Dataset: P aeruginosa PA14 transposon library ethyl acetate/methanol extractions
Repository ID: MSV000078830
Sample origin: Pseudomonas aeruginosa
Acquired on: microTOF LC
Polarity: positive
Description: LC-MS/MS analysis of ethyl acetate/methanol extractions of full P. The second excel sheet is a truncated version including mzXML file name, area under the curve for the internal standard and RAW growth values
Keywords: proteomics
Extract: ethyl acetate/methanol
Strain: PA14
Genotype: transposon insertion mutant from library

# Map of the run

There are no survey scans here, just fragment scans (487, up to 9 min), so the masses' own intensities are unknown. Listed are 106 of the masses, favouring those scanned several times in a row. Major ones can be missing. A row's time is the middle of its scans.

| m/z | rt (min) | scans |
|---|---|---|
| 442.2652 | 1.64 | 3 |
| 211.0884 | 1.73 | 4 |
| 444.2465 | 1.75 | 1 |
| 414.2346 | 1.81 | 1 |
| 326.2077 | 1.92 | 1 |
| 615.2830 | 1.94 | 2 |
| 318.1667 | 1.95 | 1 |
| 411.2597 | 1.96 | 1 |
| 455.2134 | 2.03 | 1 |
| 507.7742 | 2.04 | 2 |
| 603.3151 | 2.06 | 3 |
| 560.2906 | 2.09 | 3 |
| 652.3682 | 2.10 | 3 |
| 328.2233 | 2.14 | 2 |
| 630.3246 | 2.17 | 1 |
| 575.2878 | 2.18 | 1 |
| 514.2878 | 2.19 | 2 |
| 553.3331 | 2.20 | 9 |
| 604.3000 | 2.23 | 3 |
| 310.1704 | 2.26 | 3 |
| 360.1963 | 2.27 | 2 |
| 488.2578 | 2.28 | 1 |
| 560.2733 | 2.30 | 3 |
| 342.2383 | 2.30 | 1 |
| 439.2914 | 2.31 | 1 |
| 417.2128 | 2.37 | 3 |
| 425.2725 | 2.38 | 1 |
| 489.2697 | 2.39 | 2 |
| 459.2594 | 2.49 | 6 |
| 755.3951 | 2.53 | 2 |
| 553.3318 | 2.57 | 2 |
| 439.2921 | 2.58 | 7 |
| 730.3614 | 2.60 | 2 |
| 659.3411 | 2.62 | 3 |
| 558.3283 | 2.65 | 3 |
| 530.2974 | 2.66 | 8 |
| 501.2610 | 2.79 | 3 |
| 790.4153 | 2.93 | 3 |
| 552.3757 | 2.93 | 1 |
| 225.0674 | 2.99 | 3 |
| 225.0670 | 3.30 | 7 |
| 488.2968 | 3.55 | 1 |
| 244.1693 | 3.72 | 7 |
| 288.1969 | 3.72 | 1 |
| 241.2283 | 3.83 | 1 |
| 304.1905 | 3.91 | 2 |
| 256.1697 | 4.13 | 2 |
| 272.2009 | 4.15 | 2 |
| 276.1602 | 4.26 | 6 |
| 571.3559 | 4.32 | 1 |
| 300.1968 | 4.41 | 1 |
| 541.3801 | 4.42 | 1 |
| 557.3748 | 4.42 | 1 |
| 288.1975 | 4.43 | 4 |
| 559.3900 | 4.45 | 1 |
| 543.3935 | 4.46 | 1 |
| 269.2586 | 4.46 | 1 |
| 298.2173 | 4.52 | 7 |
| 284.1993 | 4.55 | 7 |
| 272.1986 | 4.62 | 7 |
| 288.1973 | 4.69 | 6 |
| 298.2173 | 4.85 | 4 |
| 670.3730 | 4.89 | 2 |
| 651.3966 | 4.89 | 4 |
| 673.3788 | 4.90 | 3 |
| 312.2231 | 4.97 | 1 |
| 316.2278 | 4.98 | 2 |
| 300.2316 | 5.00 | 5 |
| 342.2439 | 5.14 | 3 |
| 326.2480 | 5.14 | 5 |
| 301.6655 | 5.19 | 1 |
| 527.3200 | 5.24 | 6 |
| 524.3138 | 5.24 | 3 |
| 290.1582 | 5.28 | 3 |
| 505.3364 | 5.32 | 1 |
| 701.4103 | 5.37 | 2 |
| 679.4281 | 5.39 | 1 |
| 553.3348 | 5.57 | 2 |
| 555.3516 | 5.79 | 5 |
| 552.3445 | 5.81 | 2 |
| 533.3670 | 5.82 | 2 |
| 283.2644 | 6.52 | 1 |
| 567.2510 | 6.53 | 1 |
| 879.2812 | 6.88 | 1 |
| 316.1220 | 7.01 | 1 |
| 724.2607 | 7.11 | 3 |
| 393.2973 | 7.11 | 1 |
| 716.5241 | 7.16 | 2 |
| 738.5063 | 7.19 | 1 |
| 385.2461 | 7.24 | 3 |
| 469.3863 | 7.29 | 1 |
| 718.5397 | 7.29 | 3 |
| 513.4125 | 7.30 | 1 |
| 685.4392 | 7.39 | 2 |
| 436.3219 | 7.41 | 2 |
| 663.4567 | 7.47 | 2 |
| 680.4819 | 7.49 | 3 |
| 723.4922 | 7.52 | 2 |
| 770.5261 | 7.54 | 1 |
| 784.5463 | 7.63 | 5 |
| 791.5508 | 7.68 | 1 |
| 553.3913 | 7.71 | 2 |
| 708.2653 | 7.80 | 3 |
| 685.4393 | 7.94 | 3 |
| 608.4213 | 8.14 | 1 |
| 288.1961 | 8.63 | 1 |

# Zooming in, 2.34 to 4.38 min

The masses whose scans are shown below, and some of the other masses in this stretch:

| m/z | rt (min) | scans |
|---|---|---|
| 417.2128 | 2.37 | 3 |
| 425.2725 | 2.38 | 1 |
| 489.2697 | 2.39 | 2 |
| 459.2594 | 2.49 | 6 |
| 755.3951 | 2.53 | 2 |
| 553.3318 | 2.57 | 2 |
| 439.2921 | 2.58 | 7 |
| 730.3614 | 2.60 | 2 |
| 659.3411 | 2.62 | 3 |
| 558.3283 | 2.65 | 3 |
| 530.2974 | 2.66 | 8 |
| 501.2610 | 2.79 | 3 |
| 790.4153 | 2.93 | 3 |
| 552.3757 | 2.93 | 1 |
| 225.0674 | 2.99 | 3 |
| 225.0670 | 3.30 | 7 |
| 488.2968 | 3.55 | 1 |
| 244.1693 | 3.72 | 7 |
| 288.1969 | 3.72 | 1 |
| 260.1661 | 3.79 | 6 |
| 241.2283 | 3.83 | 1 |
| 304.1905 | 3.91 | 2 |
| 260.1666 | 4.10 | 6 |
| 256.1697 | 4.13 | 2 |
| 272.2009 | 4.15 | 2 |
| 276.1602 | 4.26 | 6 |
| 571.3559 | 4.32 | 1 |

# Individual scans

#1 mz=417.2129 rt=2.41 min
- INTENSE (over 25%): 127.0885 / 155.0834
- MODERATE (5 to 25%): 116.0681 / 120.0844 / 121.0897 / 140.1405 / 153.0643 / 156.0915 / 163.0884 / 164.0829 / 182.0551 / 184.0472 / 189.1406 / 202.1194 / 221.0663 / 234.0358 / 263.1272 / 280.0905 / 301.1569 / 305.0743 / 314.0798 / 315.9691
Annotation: Ion formula C21H29N4O5+; adduct and structure open. This scan alone may not settle the call. Much of the strong signal is not assigned to this ion.

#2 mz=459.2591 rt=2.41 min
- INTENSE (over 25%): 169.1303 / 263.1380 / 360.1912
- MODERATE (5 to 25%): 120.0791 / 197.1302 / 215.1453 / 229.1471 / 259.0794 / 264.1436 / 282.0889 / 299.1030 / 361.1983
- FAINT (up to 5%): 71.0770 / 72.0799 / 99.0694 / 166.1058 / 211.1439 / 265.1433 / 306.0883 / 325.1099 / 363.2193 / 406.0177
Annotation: Tentative composition C24H35N4O5+.
Possible structures for C24H34N4O5 [M+H]+ (probability):
CC(C)C(N)C(=O)N1CCCC1C(=O)N1CCCC1C(=O)NC(Cc1ccccc1)C(=O)O (in silico) (0.09)
CC(C)C(N)C(=O)N1CCCC1C(=O)NC(Cc1ccccc1)C(=O)N1CCCC1C(=O)O (in silico) (0.03)
not listed (0.88)
Annotated peaks:
360.1912 C19H26N3O4+
299.1030 C16H15N2O4+
259.0794 C12H11N4O3+
229.1471 C13H17N4+
215.1453 C15H19O+
211.1439 C11H19N2O2+
120.0791 C8H10N+
72.0799 C4H10N+

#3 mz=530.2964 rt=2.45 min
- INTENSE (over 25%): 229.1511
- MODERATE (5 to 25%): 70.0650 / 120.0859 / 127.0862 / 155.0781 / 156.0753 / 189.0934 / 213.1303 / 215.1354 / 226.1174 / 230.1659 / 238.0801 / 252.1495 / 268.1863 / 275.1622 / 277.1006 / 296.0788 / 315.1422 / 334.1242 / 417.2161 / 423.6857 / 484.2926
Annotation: [M+H]+ of C27H39N5O6; a weak lead is CCC(C)C(NC(=O)C1CCCN1C(=O)CNC(=O)C1CCCN1C(=O)C(N)Cc1ccccc1)C(=O)O or something close to it. This scan alone may not settle the call.
Possible structures for C27H39N5O6 [M+H]+ (probability):
CCC(C)C(NC(=O)C1CCCN1C(=O)CNC(=O)C1CCCN1C(=O)C(N)Cc1ccccc1)C(=O)O (0.29)
CC(C)CC(NC(=O)C1CCCN1C(=O)CNC(=O)C1CCCN1C(=O)C(N)Cc1ccccc1)C(=O)O (in silico) (0.07)
CCC(C)C(NC(=O)C1CCCN1C(=O)C(Cc1ccccc1)NC(=O)C1CCCN1C(=O)CN)C(=O)O (0.03)
not listed (0.61)
Annotated peaks:
484.2926 C26H38N5O4+
277.1006 C22H13+
268.1863 C10H26N3O5+
252.1495 C16H18N3+
230.1659 C14H20N3+
226.1174 C10H16N3O3+
156.0753 C6H10N3O2+
127.0862 C6H11N2O+
70.0650 C4H8N+

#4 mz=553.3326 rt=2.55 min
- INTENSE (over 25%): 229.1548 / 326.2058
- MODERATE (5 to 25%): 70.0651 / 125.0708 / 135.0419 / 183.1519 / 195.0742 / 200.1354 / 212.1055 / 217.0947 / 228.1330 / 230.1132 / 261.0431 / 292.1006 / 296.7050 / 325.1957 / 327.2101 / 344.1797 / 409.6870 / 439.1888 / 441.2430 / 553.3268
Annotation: [M+H]+ of C26H44N6O7; a weak lead is CCC(C)C(NC(=O)C(N)CC(N)=O)C(=O)N1CCCC1C(=O)N1CCCC1C(=O)NC(CC(C)C)C(=O)O or something close to it. This scan alone may not settle the call.
Possible structures for C26H44N6O7 [M+H]+ (probability):
CCC(C)C(NC(=O)C(N)CC(N)=O)C(=O)N1CCCC1C(=O)N1CCCC1C(=O)NC(CC(C)C)C(=O)O (0.28)
CCC(C)C(NC(=O)C1CCCN1C(=O)C1CCCN1C(=O)C(NC(=O)C(N)CC(N)=O)C(C)CC)C(=O)O (in silico) (0.08)
not listed (0.64)
Annotated peaks:
439.1888 C18H27N6O7+
344.1797 C15H26N3O6+
230.1132 C9H16N3O4+
229.1548 C11H21N2O3+
228.1330 C10H18N3O3+
125.0708 C6H9N2O+
70.0651 C4H8N+

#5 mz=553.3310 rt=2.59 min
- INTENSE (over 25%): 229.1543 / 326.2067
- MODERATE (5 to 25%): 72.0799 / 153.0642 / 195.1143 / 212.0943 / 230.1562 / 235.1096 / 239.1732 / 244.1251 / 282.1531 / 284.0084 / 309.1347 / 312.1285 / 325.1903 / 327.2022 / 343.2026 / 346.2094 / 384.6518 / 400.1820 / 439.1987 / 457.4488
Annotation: [M+H]+ of C26H44N6O7; a weak lead is CCC(C)C(NC(=O)C(N)CC(N)=O)C(=O)N1CCCC1C(=O)N1CCCC1C(=O)NC(CC(C)C)C(=O)O or something close to it. Likely class: Polypeptides. This scan alone may not settle the call.
Possible structures for C26H44N6O7 [M+H]+ (probability):
CCC(C)C(NC(=O)C(N)CC(N)=O)C(=O)N1CCCC1C(=O)N1CCCC1C(=O)NC(CC(C)C)C(=O)O (0.28)
CCC(C)C(NC(=O)C1CCCN1C(=O)C1CCCN1C(=O)C(NC(=O)C(N)CC(N)=O)C(C)CC)C(=O)O (in silico) (0.08)
not listed (0.64)
Annotated peaks:
439.1987 C18H27N6O7+
400.1820 C16H26N5O7+
325.1903 C15H25N4O4+
312.1285 C12H18N5O5+
309.1347 C16H21O6+
244.1251 C5H18N5O6+
229.1543 C11H21N2O3+
212.0943 C11H10N5+
195.1143 C10H15N2O2+
72.0799 C4H10N+

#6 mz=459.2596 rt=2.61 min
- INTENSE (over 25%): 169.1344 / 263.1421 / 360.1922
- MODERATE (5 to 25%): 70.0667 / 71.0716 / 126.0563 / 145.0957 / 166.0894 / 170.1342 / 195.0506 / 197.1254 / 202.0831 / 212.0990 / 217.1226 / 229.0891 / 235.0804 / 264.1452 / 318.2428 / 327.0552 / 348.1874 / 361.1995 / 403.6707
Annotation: Tentative composition C24H35N4O5+.
Possible structures for C24H34N4O5 [M+H]+ (probability):
CC(C)C(N)C(=O)N1CCCC1C(=O)N1CCCC1C(=O)NC(Cc1ccccc1)C(=O)O (in silico) (0.11)
CC(C)C(NC(=O)C1CCCN1)C(=O)N1CCCC1C(=O)NC(Cc1ccccc1)C(=O)O (in silico) (0.03)
not listed (0.86)
Annotated peaks:
360.1922 C19H26N3O4+
318.2428 C20H32NO2+
235.0804 C10H11N4O3+
217.1226 C14H17O2+
202.0831 C7H12N3O4+
197.1254 C5H17N4O4+
195.0506 C7H7N4O3+
169.1344 C9H17N2O+
145.0957 C6H13N2O2+
126.0563 C6H8NO2+
70.0667 C4H8N+

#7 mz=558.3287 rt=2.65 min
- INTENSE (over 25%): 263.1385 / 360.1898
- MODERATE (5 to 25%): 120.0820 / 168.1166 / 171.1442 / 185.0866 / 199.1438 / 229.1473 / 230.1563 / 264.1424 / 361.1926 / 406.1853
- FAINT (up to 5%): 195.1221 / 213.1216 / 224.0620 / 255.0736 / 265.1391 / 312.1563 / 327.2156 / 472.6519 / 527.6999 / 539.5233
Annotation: Tentative composition C29H44N5O6+.
Annotated peaks:
265.1391 C10H21N2O6+
263.1385 C14H19N2O3+
230.1563 C15H20NO+
229.1473 C13H17N4+
199.1438 C10H19N2O2+
120.0820 C8H10N+

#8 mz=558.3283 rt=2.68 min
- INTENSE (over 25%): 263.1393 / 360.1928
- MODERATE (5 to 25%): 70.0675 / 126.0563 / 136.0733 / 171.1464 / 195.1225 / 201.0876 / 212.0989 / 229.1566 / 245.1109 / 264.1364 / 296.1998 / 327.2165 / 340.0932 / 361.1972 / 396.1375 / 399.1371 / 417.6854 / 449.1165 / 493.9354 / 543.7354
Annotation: Likely CC(C)C(N)C(=O)NC(C(=O)N1CCCC1C(=O)N1CCCC1C(=O)NC(Cc1ccccc1)C(=O)O)C(C)C or a close isomer (C29H43N5O6, [M+H]+). Likely class: Polypeptides.
Annotated peaks:
360.1928 C19H26N3O4+
263.1393 C14H19N2O3+
245.1109 C10H17N2O5+
201.0876 C8H13N2O4+
126.0563 C6H8NO2+

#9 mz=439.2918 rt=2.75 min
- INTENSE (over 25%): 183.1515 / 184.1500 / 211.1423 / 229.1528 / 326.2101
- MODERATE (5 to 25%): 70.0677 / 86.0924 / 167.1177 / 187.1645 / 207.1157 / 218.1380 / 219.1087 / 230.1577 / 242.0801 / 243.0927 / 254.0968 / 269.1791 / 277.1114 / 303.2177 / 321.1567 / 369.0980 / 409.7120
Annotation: Tentative composition C22H39N4O5+.
Possible structures for C22H38N4O5 [M+H]+ (probability):
CC(C)CC(N)C(=O)N1CCCC1C(=O)N1CCCC1C(=O)NC(CC(C)C)C(=O)O (0.08)
CCC(C)C(N)C(=O)N1CCCC1C(=O)N1CCCC1C(=O)NC(C(=O)O)C(C)CC (in silico) (0.04)
CCC(C)C(NC(=O)C1CCCN1C(=O)C1CCCN1C(=O)C(N)CC(C)C)C(=O)O (in silico) (0.03)
not listed (0.85)
Annotated peaks:
269.1791 C9H25N4O5+
229.1528 C11H21N2O3+
219.1087 C7H15N4O4+
218.1380 C10H20NO4+
207.1157 C16H15+
167.1177 C9H15N2O+

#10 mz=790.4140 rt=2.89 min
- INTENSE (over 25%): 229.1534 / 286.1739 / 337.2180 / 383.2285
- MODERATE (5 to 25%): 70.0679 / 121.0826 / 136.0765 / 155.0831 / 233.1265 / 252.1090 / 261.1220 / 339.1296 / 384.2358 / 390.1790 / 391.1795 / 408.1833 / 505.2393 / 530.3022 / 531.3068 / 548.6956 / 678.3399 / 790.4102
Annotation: [M+H]+ of C41H55N7O9; a weak lead is CCC(C)C(NC(=O)C1CCCN1C(=O)CNC(=O)C1CCCN1C(=O)C(Cc1ccccc1)NC(=O)C1CCCN1C(=O)C(N)Cc1ccc(O)cc1)C(=O)O or something close to it.
Annotated peaks:
790.4102 C41H56N7O9+ precursor
229.1534 C11H21N2O3+
155.0831 C7H11N2O2+
136.0765 C8H10NO+

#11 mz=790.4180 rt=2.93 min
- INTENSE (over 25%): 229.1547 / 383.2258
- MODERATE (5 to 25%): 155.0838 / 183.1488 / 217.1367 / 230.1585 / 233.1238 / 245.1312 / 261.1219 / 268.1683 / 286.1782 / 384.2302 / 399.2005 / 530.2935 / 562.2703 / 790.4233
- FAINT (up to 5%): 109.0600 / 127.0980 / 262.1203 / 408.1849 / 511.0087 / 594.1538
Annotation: [M+H]+ of C41H55N7O9; a weak lead is CCC(C)C(NC(=O)C1CCCN1C(=O)CNC(=O)C1CCCN1C(=O)C(Cc1ccccc1)NC(=O)C1CCCN1C(=O)C(N)Cc1ccc(O)cc1)C(=O)O or something close to it.
Annotated peaks:
233.1238 C8H17N4O4+
229.1547 C11H21N2O3+
183.1488 C10H19N2O+
155.0838 C12H11+
127.0980 C5H11N4+
109.0600 C2H9N2O3+

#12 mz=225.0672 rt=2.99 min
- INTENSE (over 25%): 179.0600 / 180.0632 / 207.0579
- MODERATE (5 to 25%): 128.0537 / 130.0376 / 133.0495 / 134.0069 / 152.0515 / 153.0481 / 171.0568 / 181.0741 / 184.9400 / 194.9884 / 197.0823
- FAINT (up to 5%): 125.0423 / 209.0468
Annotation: [M+H]+ of C13H8N2O2: phenazine-1-carboxylic acid, O=C(O)c1cccc2nc3ccccc3nc12. Likely class: Diazanaphthalenes. This scan alone may not settle the call.
Possible structures for C13H8N2O2 [M+H]+ (probability):
phenazine-1-carboxylic acid, O=C(O)c1cccc2nc3ccccc3nc12 (0.92)
not listed (0.08)
Annotated peaks:
181.0741 C12H9N2+
179.0600 C12H7N2+
171.0568 C10H7N2O+

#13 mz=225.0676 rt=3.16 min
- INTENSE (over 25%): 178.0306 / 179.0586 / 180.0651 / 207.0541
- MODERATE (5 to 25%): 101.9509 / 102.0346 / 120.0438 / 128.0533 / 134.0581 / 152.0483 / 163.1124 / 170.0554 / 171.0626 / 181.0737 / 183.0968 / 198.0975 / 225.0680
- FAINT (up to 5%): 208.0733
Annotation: [M+H]+ of C13H8N2O2; best candidate, uncertain: phenazine-1-carboxylic acid, O=C(O)c1cccc2nc3ccccc3nc12. This scan alone may not settle the call.
Possible structures for C13H8N2O2 [M+H]+ (probability):
phenazine-1-carboxylic acid, O=C(O)c1cccc2nc3ccccc3nc12 (0.66)
not listed (0.34)
Annotated peaks:
225.0680 C13H9N2O2+ precursor
207.0541 C13H7N2O+
179.0586 C12H7N2+
152.0483 C11H6N+
120.0438 C7H6NO+
102.0346 C7H4N+

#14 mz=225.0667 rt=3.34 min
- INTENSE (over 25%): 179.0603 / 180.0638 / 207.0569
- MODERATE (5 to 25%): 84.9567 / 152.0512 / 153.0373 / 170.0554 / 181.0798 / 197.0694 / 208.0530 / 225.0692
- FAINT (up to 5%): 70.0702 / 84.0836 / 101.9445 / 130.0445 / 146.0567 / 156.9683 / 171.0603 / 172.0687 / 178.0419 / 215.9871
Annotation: [M+H]+ of C13H8N2O2, probably phenazine-1-carboxylic acid, O=C(O)c1cccc2nc3ccccc3nc12. Likely class: Diazanaphthalenes. This scan alone may not settle the call.
Possible structures for C13H8N2O2 [M+H]+ (probability):
phenazine-1-carboxylic acid, O=C(O)c1cccc2nc3ccccc3nc12 (0.89)
not listed (0.11)
Annotated peaks:
207.0569 C13H7N2O+
197.0694 C12H9N2O+
179.0603 C12H7N2+
152.0512 C11H6N+

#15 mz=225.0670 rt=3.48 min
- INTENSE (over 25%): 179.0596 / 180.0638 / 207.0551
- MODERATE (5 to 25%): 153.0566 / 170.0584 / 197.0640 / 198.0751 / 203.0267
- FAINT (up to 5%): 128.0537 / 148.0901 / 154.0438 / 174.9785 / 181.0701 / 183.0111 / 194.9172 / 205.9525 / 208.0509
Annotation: [M+H]+ of C13H8N2O2, probably phenazine-1-carboxylic acid, O=C(O)c1cccc2nc3ccccc3nc12. This scan alone may not settle the call.
Possible structures for C13H8N2O2 [M+H]+ (probability):
phenazine-1-carboxylic acid, O=C(O)c1cccc2nc3ccccc3nc12 (0.84)
not listed (0.16)
Annotated peaks:
207.0551 C13H7N2O+
179.0596 C12H7N2+
170.0584 C11H8NO+

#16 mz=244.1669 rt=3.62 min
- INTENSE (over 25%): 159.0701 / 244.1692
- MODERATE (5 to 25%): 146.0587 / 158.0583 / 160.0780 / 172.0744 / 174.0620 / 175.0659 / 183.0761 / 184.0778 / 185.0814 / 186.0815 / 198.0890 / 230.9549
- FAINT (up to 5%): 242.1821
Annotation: Ion C16H22NO+, likely [M+H]+ of C16H21NO; structure open.

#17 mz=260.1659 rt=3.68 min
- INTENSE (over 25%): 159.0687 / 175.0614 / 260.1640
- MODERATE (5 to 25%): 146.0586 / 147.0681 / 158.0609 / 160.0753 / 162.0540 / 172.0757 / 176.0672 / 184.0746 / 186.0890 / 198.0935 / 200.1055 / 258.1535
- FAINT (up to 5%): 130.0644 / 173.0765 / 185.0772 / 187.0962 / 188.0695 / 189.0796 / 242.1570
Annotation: Probably not a sample metabolite as such: calcium adduct ion, CaC15H26N+.

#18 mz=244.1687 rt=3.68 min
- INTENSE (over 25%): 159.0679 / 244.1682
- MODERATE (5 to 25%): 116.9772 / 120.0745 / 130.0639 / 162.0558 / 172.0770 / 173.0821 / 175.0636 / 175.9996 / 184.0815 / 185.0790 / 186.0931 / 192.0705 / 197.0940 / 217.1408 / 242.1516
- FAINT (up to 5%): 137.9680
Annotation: Ion C16H22NO+, likely [M+H]+ of C16H21NO; structure open.
Possible structures for C16H21NO [M+H]+ (probability):
HHQ, CCCCCCCc1cc(=O)c2ccccc2[nH]1 (0.10)
2-(5-methylhexyl)-1H-quinolin-4-one, CC(C)CCCCc1cc(=O)c2ccccc2[nH]1 (0.04)
not listed (0.86)
Annotated peaks:
244.1682 C16H22NO+ precursor
186.0931 C12H12NO+
172.0770 C11H10NO+
130.0639 C9H8N+

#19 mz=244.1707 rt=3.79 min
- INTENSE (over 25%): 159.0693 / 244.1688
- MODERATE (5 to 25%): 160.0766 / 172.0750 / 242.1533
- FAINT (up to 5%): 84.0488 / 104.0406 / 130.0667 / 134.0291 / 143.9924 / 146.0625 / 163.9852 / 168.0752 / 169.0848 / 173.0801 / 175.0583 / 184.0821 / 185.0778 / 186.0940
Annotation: Ion C16H22NO+, likely [M+H]+ of C16H21NO; structure open. This scan alone may not settle the call.
Annotated peaks:
244.1688 C16H22NO+ precursor
172.0750 C11H10NO+
160.0766 C10H10NO+
130.0667 C9H8N+

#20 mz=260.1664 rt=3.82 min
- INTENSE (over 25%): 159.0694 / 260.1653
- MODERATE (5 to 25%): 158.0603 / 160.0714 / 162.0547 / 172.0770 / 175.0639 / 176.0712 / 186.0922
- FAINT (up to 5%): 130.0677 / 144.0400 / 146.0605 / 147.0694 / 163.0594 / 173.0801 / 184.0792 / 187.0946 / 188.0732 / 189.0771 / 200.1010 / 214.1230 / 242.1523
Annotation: Probably not a sample metabolite as such: calcium adduct ion, CaC15H26N+.

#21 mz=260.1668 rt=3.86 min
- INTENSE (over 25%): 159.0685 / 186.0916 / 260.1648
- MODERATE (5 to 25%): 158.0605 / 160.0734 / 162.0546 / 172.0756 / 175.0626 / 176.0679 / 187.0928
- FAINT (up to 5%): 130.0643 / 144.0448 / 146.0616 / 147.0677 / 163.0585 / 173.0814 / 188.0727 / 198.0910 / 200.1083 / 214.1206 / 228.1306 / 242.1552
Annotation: Probably not a sample metabolite as such: calcium adduct ion, CaC15H26N+.

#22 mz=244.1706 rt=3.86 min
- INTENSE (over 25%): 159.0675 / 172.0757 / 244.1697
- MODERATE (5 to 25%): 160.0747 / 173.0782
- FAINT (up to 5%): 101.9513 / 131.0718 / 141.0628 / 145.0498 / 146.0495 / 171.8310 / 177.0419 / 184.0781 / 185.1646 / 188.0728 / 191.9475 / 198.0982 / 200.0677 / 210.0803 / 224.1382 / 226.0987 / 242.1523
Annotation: Ion C16H22NO+, likely [M+H]+ of C16H21NO; structure open. This scan alone may not settle the call.
Possible structures for C16H21NO [M+H]+ (probability):
HHQ, CCCCCCCc1cc(=O)c2ccccc2[nH]1 (0.13)
2-(5-methylhexyl)-1H-quinolin-4-one, CC(C)CCCCc1cc(=O)c2ccccc2[nH]1 (0.05)
2-hexyl-3-methyl-1H-quinolin-4-one, CCCCCCc1[nH]c2ccccc2c(=O)c1C (in silico) (0.03)
not listed (0.79)
Annotated peaks:
244.1697 C16H22NO+ precursor
172.0757 C11H10NO+
160.0747 C10H10NO+

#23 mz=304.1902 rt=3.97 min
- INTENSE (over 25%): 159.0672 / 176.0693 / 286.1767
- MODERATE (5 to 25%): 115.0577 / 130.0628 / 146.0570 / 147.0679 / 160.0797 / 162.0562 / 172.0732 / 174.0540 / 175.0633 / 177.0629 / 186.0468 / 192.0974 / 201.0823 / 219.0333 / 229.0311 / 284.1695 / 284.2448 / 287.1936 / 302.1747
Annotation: Tentative composition C18H26NO3+.
Annotated peaks:
286.1767 C18H24NO2+
176.0693 C10H10NO2+
174.0540 C10H8NO2+
162.0562 C9H8NO2+

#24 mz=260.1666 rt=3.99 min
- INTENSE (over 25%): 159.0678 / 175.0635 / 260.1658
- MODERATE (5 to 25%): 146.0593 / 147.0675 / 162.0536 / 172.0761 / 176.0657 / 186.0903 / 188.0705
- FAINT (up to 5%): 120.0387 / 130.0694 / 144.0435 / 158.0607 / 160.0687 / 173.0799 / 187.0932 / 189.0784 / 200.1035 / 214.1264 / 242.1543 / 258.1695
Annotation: Probably not a sample metabolite as such: calcium adduct ion, CaC15H26N+.

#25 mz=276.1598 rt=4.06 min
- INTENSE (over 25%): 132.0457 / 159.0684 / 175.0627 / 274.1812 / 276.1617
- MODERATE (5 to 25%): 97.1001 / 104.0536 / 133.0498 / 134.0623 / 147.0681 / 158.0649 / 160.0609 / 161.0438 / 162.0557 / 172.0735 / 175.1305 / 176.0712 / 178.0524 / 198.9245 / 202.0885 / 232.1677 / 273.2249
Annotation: Probably not a sample metabolite as such: calcium adduct ion, CaC13H27NONa+.

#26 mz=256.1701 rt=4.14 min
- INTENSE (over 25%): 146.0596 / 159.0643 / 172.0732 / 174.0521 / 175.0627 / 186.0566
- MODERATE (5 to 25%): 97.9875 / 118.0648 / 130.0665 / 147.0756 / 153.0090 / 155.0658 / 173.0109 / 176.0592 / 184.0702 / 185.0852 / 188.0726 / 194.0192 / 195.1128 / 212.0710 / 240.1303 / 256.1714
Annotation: Tentative composition C17H22NO+. This scan alone may not settle the call. Much of the strong signal is not assigned to this ion.

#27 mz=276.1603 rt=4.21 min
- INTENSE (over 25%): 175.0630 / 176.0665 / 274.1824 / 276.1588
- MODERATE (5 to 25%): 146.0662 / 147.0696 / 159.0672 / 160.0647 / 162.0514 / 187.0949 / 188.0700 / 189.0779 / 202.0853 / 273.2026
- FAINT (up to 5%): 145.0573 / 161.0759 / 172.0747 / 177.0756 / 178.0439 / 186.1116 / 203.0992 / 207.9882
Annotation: Ion C16H22NO3+, likely [M+H]+ of C16H21NO3; structure open.
Possible structures (probability):
2-heptyl-1,3-dihydroxyquinolin-4-one, CCCCCCCc1c(O)c(=O)c2ccccc2n1O as [M+H]+ (0.14)
1-hydroxy-2-(7-hydroxyheptyl)quinolin-1-ium-4-ol, OCCCCCCCc1cc(O)c2ccccc2[n+]1O as [M+H]+ (0.11)
3-hydroxy-2-(7-hydroxyheptyl)-1H-quinolin-4-one, OCCCCCCCc1nc2ccccc2c(O)c1O as [M+H]+ (in silico) (0.11)
not listed (0.64)
Annotated peaks:
276.1588 C16H22NO3+ precursor
202.0853 C12H12NO2+
188.0700 C11H10NO2+
172.0747 C11H10NO+

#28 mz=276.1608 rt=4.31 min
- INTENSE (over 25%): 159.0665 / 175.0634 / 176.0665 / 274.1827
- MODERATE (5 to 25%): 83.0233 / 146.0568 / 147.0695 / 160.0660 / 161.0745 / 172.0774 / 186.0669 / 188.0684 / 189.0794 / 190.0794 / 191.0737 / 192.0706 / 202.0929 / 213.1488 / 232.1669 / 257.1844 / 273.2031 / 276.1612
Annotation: Ion formula C16H22NO3+; adduct and structure open. This scan alone may not settle the call.

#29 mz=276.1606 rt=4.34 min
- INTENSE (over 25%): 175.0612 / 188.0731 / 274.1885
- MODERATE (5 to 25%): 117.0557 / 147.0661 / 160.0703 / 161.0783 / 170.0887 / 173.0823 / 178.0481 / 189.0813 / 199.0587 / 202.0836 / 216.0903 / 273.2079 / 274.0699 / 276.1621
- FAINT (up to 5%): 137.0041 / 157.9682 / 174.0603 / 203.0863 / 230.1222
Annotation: Ion C16H22NO3+, likely [M+H]+ of C16H21NO3; structure open.

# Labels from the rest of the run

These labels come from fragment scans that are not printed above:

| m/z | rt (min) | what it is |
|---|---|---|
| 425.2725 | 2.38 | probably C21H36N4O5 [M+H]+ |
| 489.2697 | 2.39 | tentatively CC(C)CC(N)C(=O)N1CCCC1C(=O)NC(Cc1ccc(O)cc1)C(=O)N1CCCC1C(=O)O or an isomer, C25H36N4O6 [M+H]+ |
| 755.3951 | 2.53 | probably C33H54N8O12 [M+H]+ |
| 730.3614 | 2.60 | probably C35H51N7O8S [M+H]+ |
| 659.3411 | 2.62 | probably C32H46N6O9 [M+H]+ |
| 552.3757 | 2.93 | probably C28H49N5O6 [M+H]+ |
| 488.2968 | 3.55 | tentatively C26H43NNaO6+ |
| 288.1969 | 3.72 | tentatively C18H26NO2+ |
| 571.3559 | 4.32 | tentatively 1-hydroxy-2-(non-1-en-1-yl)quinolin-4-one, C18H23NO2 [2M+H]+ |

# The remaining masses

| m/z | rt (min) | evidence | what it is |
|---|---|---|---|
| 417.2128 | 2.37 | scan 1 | probably C21H29N4O5+ (the spectrum may be mixed) |
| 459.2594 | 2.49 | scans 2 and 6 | tentatively C24H35N4O5+ |
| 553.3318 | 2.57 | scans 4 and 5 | tentatively CCC(C)C(NC(=O)C(N)CC(N)=O)C(=O)N1CCCC1C(=O)N1CCCC1C(=O)NC(CC(C)C)C(=O)O or an isomer, C26H44N6O7 [M+H]+ |
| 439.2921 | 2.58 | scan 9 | tentatively C22H39N4O5+ |
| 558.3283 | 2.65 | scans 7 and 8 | likely CC(C)C(N)C(=O)NC(C(=O)N1CCCC1C(=O)N1CCCC1C(=O)NC(Cc1ccccc1)C(=O)O)C(C)C or an isomer, C29H43N5O6 [M+H]+ |
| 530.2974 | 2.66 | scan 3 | tentatively CCC(C)C(NC(=O)C1CCCN1C(=O)CNC(=O)C1CCCN1C(=O)C(N)Cc1ccccc1)C(=O)O or an isomer, C27H39N5O6 [M+H]+ |
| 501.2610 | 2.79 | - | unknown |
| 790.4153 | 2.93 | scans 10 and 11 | tentatively CCC(C)C(NC(=O)C1CCCN1C(=O)CNC(=O)C1CCCN1C(=O)C(Cc1ccccc1)NC(=O)C1CCCN1C(=O)C(N)Cc1ccc(O)cc1)C(=O)O or an isomer, C41H55N7O9 [M+H]+ |
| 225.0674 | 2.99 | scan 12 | likely phenazine-1-carboxylic acid, C13H8N2O2 [M+H]+ |
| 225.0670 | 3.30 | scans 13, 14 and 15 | likely phenazine-1-carboxylic acid, C13H8N2O2 [M+H]+ |
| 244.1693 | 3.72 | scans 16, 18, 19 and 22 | probably C16H21NO [M+H]+ |
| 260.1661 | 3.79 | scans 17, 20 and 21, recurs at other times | probably a calcium adduct ion (perhaps background, or a peak's tail) |
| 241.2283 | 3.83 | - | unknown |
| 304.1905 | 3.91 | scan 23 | tentatively C18H26NO3+ |
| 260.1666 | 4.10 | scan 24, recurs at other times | probably a calcium adduct ion (perhaps background, or a peak's tail) |
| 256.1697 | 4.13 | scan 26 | tentatively C17H22NO+ (the spectrum may be mixed) |
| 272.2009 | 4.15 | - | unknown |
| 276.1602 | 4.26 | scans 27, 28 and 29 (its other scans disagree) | probably C16H21NO3 [M+H]+ |